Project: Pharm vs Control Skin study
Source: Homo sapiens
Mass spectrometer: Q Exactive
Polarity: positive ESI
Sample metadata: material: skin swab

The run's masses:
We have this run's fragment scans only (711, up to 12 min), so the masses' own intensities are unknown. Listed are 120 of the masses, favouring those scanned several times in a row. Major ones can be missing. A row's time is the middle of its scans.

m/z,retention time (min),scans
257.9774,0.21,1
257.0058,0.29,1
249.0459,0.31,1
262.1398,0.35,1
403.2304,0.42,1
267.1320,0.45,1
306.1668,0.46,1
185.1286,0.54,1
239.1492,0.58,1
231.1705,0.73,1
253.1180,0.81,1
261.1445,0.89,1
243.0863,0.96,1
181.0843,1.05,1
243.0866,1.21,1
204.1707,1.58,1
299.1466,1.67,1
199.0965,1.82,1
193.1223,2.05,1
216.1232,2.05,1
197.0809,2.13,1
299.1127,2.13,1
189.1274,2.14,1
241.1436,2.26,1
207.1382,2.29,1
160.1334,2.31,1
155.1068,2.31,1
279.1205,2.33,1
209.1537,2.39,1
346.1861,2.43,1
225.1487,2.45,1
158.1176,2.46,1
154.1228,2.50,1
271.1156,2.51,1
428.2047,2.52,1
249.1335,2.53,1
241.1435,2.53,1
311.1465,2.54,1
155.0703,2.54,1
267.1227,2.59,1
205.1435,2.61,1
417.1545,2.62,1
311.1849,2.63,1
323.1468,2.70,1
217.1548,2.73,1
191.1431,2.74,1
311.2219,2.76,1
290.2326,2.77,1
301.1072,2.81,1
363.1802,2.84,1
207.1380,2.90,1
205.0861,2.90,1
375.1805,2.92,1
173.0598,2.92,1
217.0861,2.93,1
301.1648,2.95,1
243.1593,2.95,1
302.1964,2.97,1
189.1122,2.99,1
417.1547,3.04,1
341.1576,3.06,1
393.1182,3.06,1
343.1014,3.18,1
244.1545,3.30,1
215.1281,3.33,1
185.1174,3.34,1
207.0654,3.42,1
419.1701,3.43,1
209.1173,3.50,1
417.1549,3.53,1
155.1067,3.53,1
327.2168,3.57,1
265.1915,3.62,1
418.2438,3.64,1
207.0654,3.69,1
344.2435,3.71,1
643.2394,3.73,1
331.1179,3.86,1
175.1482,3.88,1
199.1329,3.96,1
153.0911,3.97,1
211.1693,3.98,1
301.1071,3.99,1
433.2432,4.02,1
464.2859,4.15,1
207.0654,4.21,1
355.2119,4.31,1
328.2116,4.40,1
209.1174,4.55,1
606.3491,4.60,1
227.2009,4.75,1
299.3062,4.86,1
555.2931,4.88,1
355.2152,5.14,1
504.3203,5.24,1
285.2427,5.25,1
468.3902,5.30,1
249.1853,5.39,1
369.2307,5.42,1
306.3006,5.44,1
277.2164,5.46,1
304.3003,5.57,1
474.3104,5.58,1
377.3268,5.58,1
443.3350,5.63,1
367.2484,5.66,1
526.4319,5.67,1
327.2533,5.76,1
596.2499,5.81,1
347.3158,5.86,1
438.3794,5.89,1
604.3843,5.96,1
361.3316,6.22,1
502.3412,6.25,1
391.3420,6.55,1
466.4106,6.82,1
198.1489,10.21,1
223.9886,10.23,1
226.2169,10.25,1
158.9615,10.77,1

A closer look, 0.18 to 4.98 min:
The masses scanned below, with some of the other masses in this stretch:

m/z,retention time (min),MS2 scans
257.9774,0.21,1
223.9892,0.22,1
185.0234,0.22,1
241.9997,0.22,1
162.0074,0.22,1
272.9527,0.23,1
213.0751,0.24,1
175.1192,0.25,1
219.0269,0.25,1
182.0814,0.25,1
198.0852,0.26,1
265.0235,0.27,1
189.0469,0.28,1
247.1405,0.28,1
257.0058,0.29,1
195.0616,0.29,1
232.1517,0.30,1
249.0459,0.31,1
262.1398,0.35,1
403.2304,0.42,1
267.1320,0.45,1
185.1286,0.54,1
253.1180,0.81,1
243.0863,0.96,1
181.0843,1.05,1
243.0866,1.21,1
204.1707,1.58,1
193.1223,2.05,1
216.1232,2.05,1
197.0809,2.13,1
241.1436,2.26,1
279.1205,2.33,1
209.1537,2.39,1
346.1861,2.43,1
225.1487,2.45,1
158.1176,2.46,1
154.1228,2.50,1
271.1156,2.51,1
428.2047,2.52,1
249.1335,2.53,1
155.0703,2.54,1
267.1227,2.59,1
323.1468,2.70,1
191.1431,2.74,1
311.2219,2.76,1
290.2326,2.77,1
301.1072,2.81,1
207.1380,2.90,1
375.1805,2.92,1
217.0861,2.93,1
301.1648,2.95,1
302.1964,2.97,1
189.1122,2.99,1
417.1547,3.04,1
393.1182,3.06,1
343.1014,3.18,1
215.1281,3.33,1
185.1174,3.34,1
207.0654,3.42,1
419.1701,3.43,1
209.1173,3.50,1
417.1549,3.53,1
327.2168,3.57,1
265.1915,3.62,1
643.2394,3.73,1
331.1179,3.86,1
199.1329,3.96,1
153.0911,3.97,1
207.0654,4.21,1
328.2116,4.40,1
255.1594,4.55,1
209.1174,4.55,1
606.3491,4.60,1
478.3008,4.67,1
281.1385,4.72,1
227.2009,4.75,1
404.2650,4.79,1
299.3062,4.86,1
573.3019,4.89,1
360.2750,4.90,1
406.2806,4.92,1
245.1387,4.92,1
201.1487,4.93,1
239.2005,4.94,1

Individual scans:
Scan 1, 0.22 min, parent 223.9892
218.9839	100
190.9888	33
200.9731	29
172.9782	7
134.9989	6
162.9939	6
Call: Reads as metal adduct ion. Confidence 0.58.

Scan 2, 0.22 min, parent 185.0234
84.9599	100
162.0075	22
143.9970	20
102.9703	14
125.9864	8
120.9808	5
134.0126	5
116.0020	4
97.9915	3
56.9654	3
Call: Reads as calcium adduct ion (CaC5H9N2O3+). Confidence 0.93.

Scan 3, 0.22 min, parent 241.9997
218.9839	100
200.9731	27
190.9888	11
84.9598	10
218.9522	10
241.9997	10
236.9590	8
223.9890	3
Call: Reads as inorganic or metal-containing ion. Confidence 0.80.

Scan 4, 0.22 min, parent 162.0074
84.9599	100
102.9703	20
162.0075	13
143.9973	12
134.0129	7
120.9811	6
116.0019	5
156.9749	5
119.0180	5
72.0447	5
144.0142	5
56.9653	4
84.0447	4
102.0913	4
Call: Reads as inorganic or metal-containing ion. Confidence 0.80.

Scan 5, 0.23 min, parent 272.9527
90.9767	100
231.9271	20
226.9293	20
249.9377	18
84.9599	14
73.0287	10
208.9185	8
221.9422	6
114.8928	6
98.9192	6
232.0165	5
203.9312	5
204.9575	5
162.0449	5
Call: Reads as inorganic or metal-containing ion. Confidence 0.80.

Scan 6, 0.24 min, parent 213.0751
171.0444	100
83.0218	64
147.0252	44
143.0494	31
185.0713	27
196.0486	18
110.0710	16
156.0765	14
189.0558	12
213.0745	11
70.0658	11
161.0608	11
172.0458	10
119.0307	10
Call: Best ion formula, uncertain: C6H14KN4O2+. This ion alone may not settle the call. Some main peaks are unassigned, so the spectrum may be mixed.

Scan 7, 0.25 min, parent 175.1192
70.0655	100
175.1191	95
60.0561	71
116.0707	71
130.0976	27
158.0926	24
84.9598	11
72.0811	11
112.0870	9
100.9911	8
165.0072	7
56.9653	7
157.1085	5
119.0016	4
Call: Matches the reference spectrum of Arginine. Formula C6H14N4O2, ion [M+H]+, structure N=C(N)NCCCC(N)C(=O)O.
Peak assignments:
70.0655 C4H8N+
72.0811 C4H10N+
112.0870 C5H10N3+ (loss of CH5NO2)
116.0707 C5H10NO2+ from *CCCC(N)C(=O)O
130.0976 C5H12N3O+ (loss of CH3NO)
157.1085 C6H13N4O+ (loss of H2O)
158.0926 C6H12N3O2+ (loss of NH3)
175.1191 C6H15N4O2+ precursor

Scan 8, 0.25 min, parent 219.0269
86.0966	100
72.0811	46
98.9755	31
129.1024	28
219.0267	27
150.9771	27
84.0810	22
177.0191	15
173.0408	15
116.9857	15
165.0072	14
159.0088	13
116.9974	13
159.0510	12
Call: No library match. Formula: undetermined.

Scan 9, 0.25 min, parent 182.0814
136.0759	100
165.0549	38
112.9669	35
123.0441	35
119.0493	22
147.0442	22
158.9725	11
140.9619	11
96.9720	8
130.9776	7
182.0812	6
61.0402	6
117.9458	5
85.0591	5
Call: Likely Tyrosine, NC(Cc1ccc(O)cc1)C(=O)O (C9H11NO3, [M+H]+). Confidence 0.79.
Peak assignments:
119.0493 C8H7O+ (loss of CH5NO2)
123.0441 C7H7O2+ (loss of C2H5NO)
136.0759 C8H10NO+ tyrosine immonium
147.0442 C9H7O2+ (loss of H2O + NH3)
165.0549 C9H9O3+ (loss of NH3)
182.0812 C9H12NO3+ precursor
Chance of each structure for C9H11NO3 [M+H]+:
Tyrosine, NC(Cc1ccc(O)cc1)C(=O)O (0.79)
something else (0.21)

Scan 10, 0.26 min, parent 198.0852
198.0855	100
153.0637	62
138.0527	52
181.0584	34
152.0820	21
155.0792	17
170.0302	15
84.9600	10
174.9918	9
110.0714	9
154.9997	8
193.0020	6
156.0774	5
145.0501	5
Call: [M+Na]+ of C6H13N3O3; a weak lead is Citrulline, NC(=O)NCCCC(N)C(=O)O or something close to it. Confidence 0.68.
Peak assignments:
110.0714 C5H8N3+
138.0527 C5H9NNaO2+ (loss of CH4N2O)
153.0637 C5H10N2NaO2+ (loss of CH3NO)
155.0792 C5H12N2NaO2+ (loss of HNCO)
156.0774 C6H10N3O2+
181.0584 C6H10N2NaO3+ (loss of NH3)
198.0855 C6H13N3NaO3+ precursor
Chance of each structure for C6H13N3O3 [M+Na]+:
Citrulline, NC(=O)NCCCC(N)C(=O)O (0.25)
something else (0.75)

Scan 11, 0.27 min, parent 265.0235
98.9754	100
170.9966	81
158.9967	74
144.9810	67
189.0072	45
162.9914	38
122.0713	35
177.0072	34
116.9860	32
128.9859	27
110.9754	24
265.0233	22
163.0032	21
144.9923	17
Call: Reads as calcium adduct ion (CaC7H13O8+). Confidence 0.97.

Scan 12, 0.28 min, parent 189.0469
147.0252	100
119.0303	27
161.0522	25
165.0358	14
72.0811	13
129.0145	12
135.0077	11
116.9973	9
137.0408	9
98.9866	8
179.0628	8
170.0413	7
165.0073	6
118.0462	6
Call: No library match. Formula: undetermined. Mass differences fit CO to 161.0522.

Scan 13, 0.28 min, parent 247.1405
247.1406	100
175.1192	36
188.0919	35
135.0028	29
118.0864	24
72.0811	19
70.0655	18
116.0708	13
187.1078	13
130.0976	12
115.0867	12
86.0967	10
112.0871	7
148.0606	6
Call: Likely formula C9H18N4O4 ([M+H]+, ion C9H19N4O4+). Confidence 0.90.
Peak assignments:
70.0655 C4H8N+
72.0811 C4H10N+
86.0967 C5H12N+
112.0871 C5H10N3+
115.0867 C5H11N2O+
116.0708 C5H10NO2+
118.0864 C5H12NO2+
130.0976 C5H12N3O+
148.0606 C5H10NO4+ (loss of C4H9N3)
175.1192 C6H15N4O2+ (loss of C3H4O2)
187.1078 C8H15N2O3+ (loss of CH4N2O)
188.0919 C8H14NO4+ (loss of CH5N3)
247.1406 C9H19N4O4+ precursor
Chance of each structure for C9H18N4O4 [M+H]+:
CC(O)C(=O)NC(CCCNC(=N)N)C(=O)O (in silico) (0.13)
something else (0.87)

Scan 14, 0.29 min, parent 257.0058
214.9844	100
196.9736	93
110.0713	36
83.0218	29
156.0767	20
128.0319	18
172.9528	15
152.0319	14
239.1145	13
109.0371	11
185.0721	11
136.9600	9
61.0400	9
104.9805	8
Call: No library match. Formula: undetermined.

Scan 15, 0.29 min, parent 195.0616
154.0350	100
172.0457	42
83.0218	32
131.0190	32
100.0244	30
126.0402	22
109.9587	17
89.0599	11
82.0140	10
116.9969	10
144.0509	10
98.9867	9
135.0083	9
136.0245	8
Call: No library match. Formula: undetermined. Small ions: 89.0599 C4H9O2+.

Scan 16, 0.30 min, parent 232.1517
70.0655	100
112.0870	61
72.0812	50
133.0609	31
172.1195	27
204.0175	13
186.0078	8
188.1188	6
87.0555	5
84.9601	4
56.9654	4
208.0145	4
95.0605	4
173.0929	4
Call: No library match. Formula: undetermined. Small ions: 172.1195 C6H14N5O+, 112.0870 C5H10N3+.

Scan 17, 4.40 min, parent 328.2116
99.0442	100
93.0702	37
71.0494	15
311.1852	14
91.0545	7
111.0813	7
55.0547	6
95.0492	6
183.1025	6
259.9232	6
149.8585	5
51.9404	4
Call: Ion formula C17H30NO5+; adduct and structure open. Confidence 1.00.
Peak assignments:
55.0547 C4H7+
71.0494 C4H7O+
91.0545 C7H7+
93.0702 C7H9+
95.0492 C6H7O+
99.0442 C5H7O2+
111.0813 C7H11O+
183.1025 C10H15O3+
311.1852 C17H27O5+ (loss of NH3)

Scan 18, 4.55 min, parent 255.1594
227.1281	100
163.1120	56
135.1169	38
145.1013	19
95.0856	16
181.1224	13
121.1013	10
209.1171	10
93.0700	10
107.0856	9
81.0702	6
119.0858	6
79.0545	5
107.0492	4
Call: Likely formula C14H22O4 ([M+H]+, ion C14H23O4+). Confidence 0.99.
Peak assignments:
79.0545 C6H7+
81.0702 C6H9+
93.0700 C7H9+
95.0856 C7H11+
107.0856 C8H11+
119.0858 C9H11+
121.1013 C9H13+
135.1169 C10H15+
145.1013 C11H13+
163.1120 C11H15O+ (loss of C3H8O3)
181.1224 C11H17O2+ (loss of C3H6O2)
209.1171 C12H17O3+ (loss of C2H6O)
227.1281 C12H19O4+ (loss of C2H4)

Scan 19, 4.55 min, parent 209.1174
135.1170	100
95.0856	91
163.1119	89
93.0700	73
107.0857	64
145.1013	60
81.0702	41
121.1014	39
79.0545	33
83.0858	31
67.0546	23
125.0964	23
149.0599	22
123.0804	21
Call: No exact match. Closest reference: Dihydroactinidiolide, CC1(C)CCCC2(C)OC(=O)C=C12 ([M+H]+ 181.1223), shifted by +27.9949 (+CO). Ion C12H17O3+, neutral C12H16O3. The formula is firmer than the structure.
Peak assignments:
67.0546 C5H7+
79.0545 C6H7+
81.0702 C6H9+
93.0700 C7H9+
95.0856 C7H11+
107.0857 C8H11+
121.1014 C9H13+ (loss of C3H4O3)
123.0804 C8H11O+ (loss of C4H6O2)
135.1170 C10H15+ (loss of C2H2O3)
145.1013 C11H13+ (loss of CH2O2 + H2O)
149.0599 C9H9O2+ (loss of C3H8O)
163.1119 C11H15O+ (loss of CH2O2)

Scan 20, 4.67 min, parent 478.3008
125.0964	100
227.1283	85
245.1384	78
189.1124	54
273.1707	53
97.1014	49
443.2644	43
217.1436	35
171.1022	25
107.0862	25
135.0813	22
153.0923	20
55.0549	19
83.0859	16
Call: Likely formula C23H40O9 ([M+NH4]+, ion C23H44NO9+). Confidence 0.99.
Peak assignments:
55.0549 C4H7+
83.0859 C6H11+
97.1014 C7H13+
107.0862 C8H11+
125.0964 C8H13O+
135.0813 C9H11O+
171.1022 C9H15O3+
189.1124 C9H17O4+
217.1436 C11H21O4+
227.1283 C12H19O4+
245.1384 C12H21O5+
273.1707 C14H25O5+
443.2644 C23H39O8+ (loss of H2O + NH3)
Chance of each structure for C23H40O9 [M+NH4]+:
CCOC(=O)CCCCCCCC(=O)OCC(O)COC(=O)CCCCCCCC(=O)O (in silico) (0.08)
CCOC(=O)CCCCCCCC(=O)OCC(CO)OC(=O)CCCCCCCC(=O)O (in silico) (0.06)
CCOC(=O)CCCCCCCC(=O)OC(CO)COC(=O)CCCCCCCC(=O)O (in silico) (0.03)
something else (0.83)

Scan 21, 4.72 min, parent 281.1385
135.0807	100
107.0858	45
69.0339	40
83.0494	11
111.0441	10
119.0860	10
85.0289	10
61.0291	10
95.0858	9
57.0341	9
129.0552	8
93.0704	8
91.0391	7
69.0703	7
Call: Ion formula C15H21O5+; adduct and structure open. Confidence 1.00.
Peak assignments:
57.0341 C3H5O+
61.0291 C2H5O2+
69.0339 C4H5O+
69.0703 C5H9+
83.0494 C5H7O+
85.0289 C4H5O2+
91.0391 C3H7O3+
93.0704 C7H9+
95.0858 C7H11+
107.0858 C8H11+
111.0441 C6H7O2+
119.0860 C9H11+
129.0552 C6H9O3+
135.0807 C9H11O+
Chance of each structure for C15H22O6 [M+H-H2O]+:
Cc1ccc(C2OC(CO)C(O)C(C(O)CO)O2)cc1C (0.27)
Cc1ccc(C2OCC(O)C(C(O)C(O)CO)O2)cc1C (0.09)
Cc1ccc(C2OCC(O)C(C(O)C(O)CO)O2)c(C)c1 (0.07)
something else (0.57)

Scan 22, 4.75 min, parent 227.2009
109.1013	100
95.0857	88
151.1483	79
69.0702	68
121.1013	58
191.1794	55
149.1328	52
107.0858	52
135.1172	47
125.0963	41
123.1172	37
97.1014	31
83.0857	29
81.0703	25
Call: Likely formula C14H26O2 ([M+H]+, ion C14H27O2+). Confidence 0.94.
Peak assignments:
69.0702 C5H9+
81.0703 C6H9+
83.0857 C6H11+
95.0857 C7H11+
97.1014 C7H13+
107.0858 C8H11+
109.1013 C8H13+
121.1013 C9H13+
123.1172 C9H15+
125.0963 C8H13O+
149.1328 C11H17+
151.1483 C11H19+ (loss of C3H8O2)
191.1794 C14H23+ (loss of 2 H2O)

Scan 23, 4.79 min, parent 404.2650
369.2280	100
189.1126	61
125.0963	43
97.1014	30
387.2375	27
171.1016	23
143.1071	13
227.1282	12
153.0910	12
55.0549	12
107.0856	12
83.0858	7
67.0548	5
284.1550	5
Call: Likely formula C20H34O7 ([M+NH4]+, ion C20H38NO7+). Confidence 0.93.
Peak assignments:
55.0549 C4H7+
67.0548 C5H7+
83.0858 C6H11+
97.1014 C7H13+
107.0856 C8H11+
125.0963 C8H13O+
143.1071 C8H15O2+
153.0910 C9H13O2+
171.1016 C9H15O3+
189.1126 C9H17O4+
227.1282 C12H19O4+
369.2280 C20H33O6+ (loss of H2O + NH3)
387.2375 C20H35O7+ (loss of NH3)

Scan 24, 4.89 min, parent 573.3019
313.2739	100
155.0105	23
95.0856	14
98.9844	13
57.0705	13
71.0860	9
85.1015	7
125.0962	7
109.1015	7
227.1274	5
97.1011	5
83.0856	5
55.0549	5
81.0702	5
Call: Probably LPI 16:0, C25H49O12P, as [M+H]+. Confidence 0.77.
Peak assignments:
55.0549 C4H7+
57.0705 C4H9+
71.0860 C5H11+
81.0702 C6H9+
83.0856 C6H11+
85.1015 C6H13+
95.0856 C7H11+
97.1011 C7H13+
98.9844 H4O4P+
109.1015 C8H13+
125.0962 C8H13O+
155.0105 C3H8O5P+
227.1274 C12H19O4+
313.2739 C19H37O3+

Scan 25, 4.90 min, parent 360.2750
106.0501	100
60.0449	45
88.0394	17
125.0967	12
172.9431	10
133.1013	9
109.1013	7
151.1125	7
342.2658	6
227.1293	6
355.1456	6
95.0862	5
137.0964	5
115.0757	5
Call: Likely formula C19H37NO5 ([M+H]+, ion C19H38NO5+). Confidence 0.96. Class: Carboxylic acids and derivatives.
Peak assignments:
60.0449 C2H6NO+
88.0394 C3H6NO2+
95.0862 C7H11+
106.0501 C3H8NO3+
109.1013 C8H13+
115.0757 C6H11O2+
125.0967 C8H13O+
133.1013 C10H13+
137.0964 C9H13O+
151.1125 C10H15O+
Chance of each structure for C19H37NO5 [M+H]+:
O=C(CCCCCCCCCCCCCCCO)NC(CO)C(=O)O (in silico) (0.10)
3-hydroxyhexadecanoyl serine, CCCCCCCCCCCCCC(O)CC(=O)NC(CO)C(=O)O (in silico) (0.04)
something else (0.86)

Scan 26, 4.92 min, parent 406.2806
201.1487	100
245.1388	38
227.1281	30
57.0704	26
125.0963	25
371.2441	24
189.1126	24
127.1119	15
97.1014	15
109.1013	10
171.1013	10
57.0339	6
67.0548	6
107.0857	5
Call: Best ion formula, uncertain: C20H40NO7+.
Peak assignments:
57.0339 C3H5O+
57.0704 C4H9+
67.0548 C5H7+
97.1014 C7H13+
107.0857 C8H11+
109.1013 C8H13+
125.0963 C8H13O+
127.1119 C8H15O+
171.1013 C9H15O3+
189.1126 C9H17O4+
201.1487 C11H21O3+
245.1388 C12H21O5+
371.2441 C20H35O6+ (loss of H2O + NH3)

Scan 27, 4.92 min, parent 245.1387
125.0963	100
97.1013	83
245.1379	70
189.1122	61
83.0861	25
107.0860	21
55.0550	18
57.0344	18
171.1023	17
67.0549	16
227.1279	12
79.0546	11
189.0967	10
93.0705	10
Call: Ion formula C12H21O5+; adduct and structure open. Confidence 1.00.
Peak assignments:
55.0550 C4H7+
57.0344 C3H5O+
67.0549 C5H7+
79.0546 C6H7+
83.0861 C6H11+
93.0705 C7H9+
97.1013 C7H13+
107.0860 C8H11+
125.0963 C8H13O+
171.1023 C9H15O3+ (loss of C3H6O2)
189.1122 C9H17O4+ (loss of C3H4O)
227.1279 C12H19O4+ (loss of H2O)
245.1379 C12H21O5+ precursor

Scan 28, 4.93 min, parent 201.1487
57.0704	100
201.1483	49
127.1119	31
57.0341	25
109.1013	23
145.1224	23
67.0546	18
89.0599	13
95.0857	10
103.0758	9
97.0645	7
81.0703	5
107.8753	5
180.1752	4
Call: Ion formula C11H21O3+; adduct and structure open. Confidence 1.00.
Peak assignments:
57.0341 C3H5O+
57.0704 C4H9+
67.0546 C5H7+
81.0703 C6H9+
95.0857 C7H11+
97.0645 C6H9O+
103.0758 C5H11O2+ (loss of C6H10O)
109.1013 C8H13+ (loss of C3H8O3)
127.1119 C8H15O+ (loss of C3H6O2)
145.1224 C8H17O2+ (loss of C3H4O)
201.1483 C11H21O3+ precursor

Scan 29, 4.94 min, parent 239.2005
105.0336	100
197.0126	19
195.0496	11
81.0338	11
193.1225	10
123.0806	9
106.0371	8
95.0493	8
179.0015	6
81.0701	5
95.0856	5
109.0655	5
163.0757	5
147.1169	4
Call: Ion formula C15H27O2+; adduct and structure open. This scan alone may not settle the call.

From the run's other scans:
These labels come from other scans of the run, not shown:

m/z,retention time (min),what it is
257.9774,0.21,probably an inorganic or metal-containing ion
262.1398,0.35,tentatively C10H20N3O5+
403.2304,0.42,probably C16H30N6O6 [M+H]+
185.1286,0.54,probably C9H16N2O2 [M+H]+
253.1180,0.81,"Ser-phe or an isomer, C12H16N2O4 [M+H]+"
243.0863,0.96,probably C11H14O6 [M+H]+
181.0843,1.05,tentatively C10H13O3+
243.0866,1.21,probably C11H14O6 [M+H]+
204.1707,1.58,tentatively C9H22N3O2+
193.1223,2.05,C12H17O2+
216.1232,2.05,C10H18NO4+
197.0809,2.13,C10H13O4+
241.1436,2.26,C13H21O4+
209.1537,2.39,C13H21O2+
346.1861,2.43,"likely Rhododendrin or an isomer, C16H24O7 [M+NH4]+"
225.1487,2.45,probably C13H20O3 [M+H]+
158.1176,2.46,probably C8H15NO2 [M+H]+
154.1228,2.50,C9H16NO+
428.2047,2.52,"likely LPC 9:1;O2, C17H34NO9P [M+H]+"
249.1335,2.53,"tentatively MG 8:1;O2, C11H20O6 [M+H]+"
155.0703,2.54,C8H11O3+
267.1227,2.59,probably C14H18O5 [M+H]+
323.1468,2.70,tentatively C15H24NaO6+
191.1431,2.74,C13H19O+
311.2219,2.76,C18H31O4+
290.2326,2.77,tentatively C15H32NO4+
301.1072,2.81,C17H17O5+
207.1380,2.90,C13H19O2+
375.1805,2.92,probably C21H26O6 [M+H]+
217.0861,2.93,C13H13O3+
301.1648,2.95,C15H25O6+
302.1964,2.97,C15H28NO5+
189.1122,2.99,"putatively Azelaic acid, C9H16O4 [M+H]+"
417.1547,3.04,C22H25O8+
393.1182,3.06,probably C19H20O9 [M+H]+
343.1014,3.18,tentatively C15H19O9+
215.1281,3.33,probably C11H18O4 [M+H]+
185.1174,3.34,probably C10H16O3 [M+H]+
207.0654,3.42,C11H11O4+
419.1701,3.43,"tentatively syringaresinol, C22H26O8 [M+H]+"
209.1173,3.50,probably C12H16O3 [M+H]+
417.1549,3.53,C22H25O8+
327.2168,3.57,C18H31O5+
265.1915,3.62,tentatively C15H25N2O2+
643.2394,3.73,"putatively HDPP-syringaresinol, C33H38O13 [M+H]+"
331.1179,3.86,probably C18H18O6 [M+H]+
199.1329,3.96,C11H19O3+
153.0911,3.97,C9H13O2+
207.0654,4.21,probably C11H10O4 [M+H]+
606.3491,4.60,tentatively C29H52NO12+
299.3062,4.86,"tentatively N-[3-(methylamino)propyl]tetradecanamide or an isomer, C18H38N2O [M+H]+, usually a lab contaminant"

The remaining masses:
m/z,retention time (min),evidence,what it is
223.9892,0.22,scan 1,probably a metal adduct ion
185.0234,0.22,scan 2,probably a calcium adduct ion
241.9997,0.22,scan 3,probably an inorganic or metal-containing ion
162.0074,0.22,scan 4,probably an inorganic or metal-containing ion
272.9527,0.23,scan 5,probably an inorganic or metal-containing ion
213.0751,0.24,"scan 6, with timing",probably [M+K]+ of the molecule that gives 175.1192 (putatively Arginine)
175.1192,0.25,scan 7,"putatively Arginine, C6H14N4O2 [M+H]+"
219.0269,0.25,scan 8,unknown
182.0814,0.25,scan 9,"likely Tyrosine, C9H11NO3 [M+H]+"
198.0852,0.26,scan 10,"tentatively Citrulline or an isomer, C6H13N3O3 [M+Na]+"
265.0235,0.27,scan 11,probably a calcium adduct ion
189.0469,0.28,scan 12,unknown
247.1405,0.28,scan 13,probably C9H18N4O4 [M+H]+
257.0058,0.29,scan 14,unknown
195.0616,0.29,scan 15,unknown
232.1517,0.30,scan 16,unknown
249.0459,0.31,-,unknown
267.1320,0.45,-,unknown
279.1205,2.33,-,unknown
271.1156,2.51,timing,probably [M+Na]+ of the molecule that gives 249.1335 (tentatively MG 8:1;O2)
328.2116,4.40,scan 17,C17H30NO5+
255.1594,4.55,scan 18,probably C14H22O4 [M+H]+
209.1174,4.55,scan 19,probably C12H16O3 [M+H]+
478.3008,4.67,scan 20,probably C23H40O9 [M+NH4]+
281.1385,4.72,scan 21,C15H21O5+
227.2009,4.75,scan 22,probably C14H26O2 [M+H]+
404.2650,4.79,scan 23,probably C20H34O7 [M+NH4]+
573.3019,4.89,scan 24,"likely LPI 16:0, C25H49O12P [M+H]+"
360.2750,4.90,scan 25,probably C19H37NO5 [M+H]+
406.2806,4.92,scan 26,tentatively C20H40NO7+
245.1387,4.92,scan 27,C12H21O5+
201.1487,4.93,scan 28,C11H21O3+
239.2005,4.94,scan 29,probably C15H27O2+

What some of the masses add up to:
- At 0.25 min, 2 masses probably come from one molecule, putatively Arginine (C6H14N4O2): 175.1192 [M+H]+ and 213.0751 [M+K]+.
- At 2.53 min, 2 masses probably come from one molecule, tentatively MG 8:1;O2 (C11H20O6): 249.1335 [M+H]+ and 271.1156 [M+Na]+.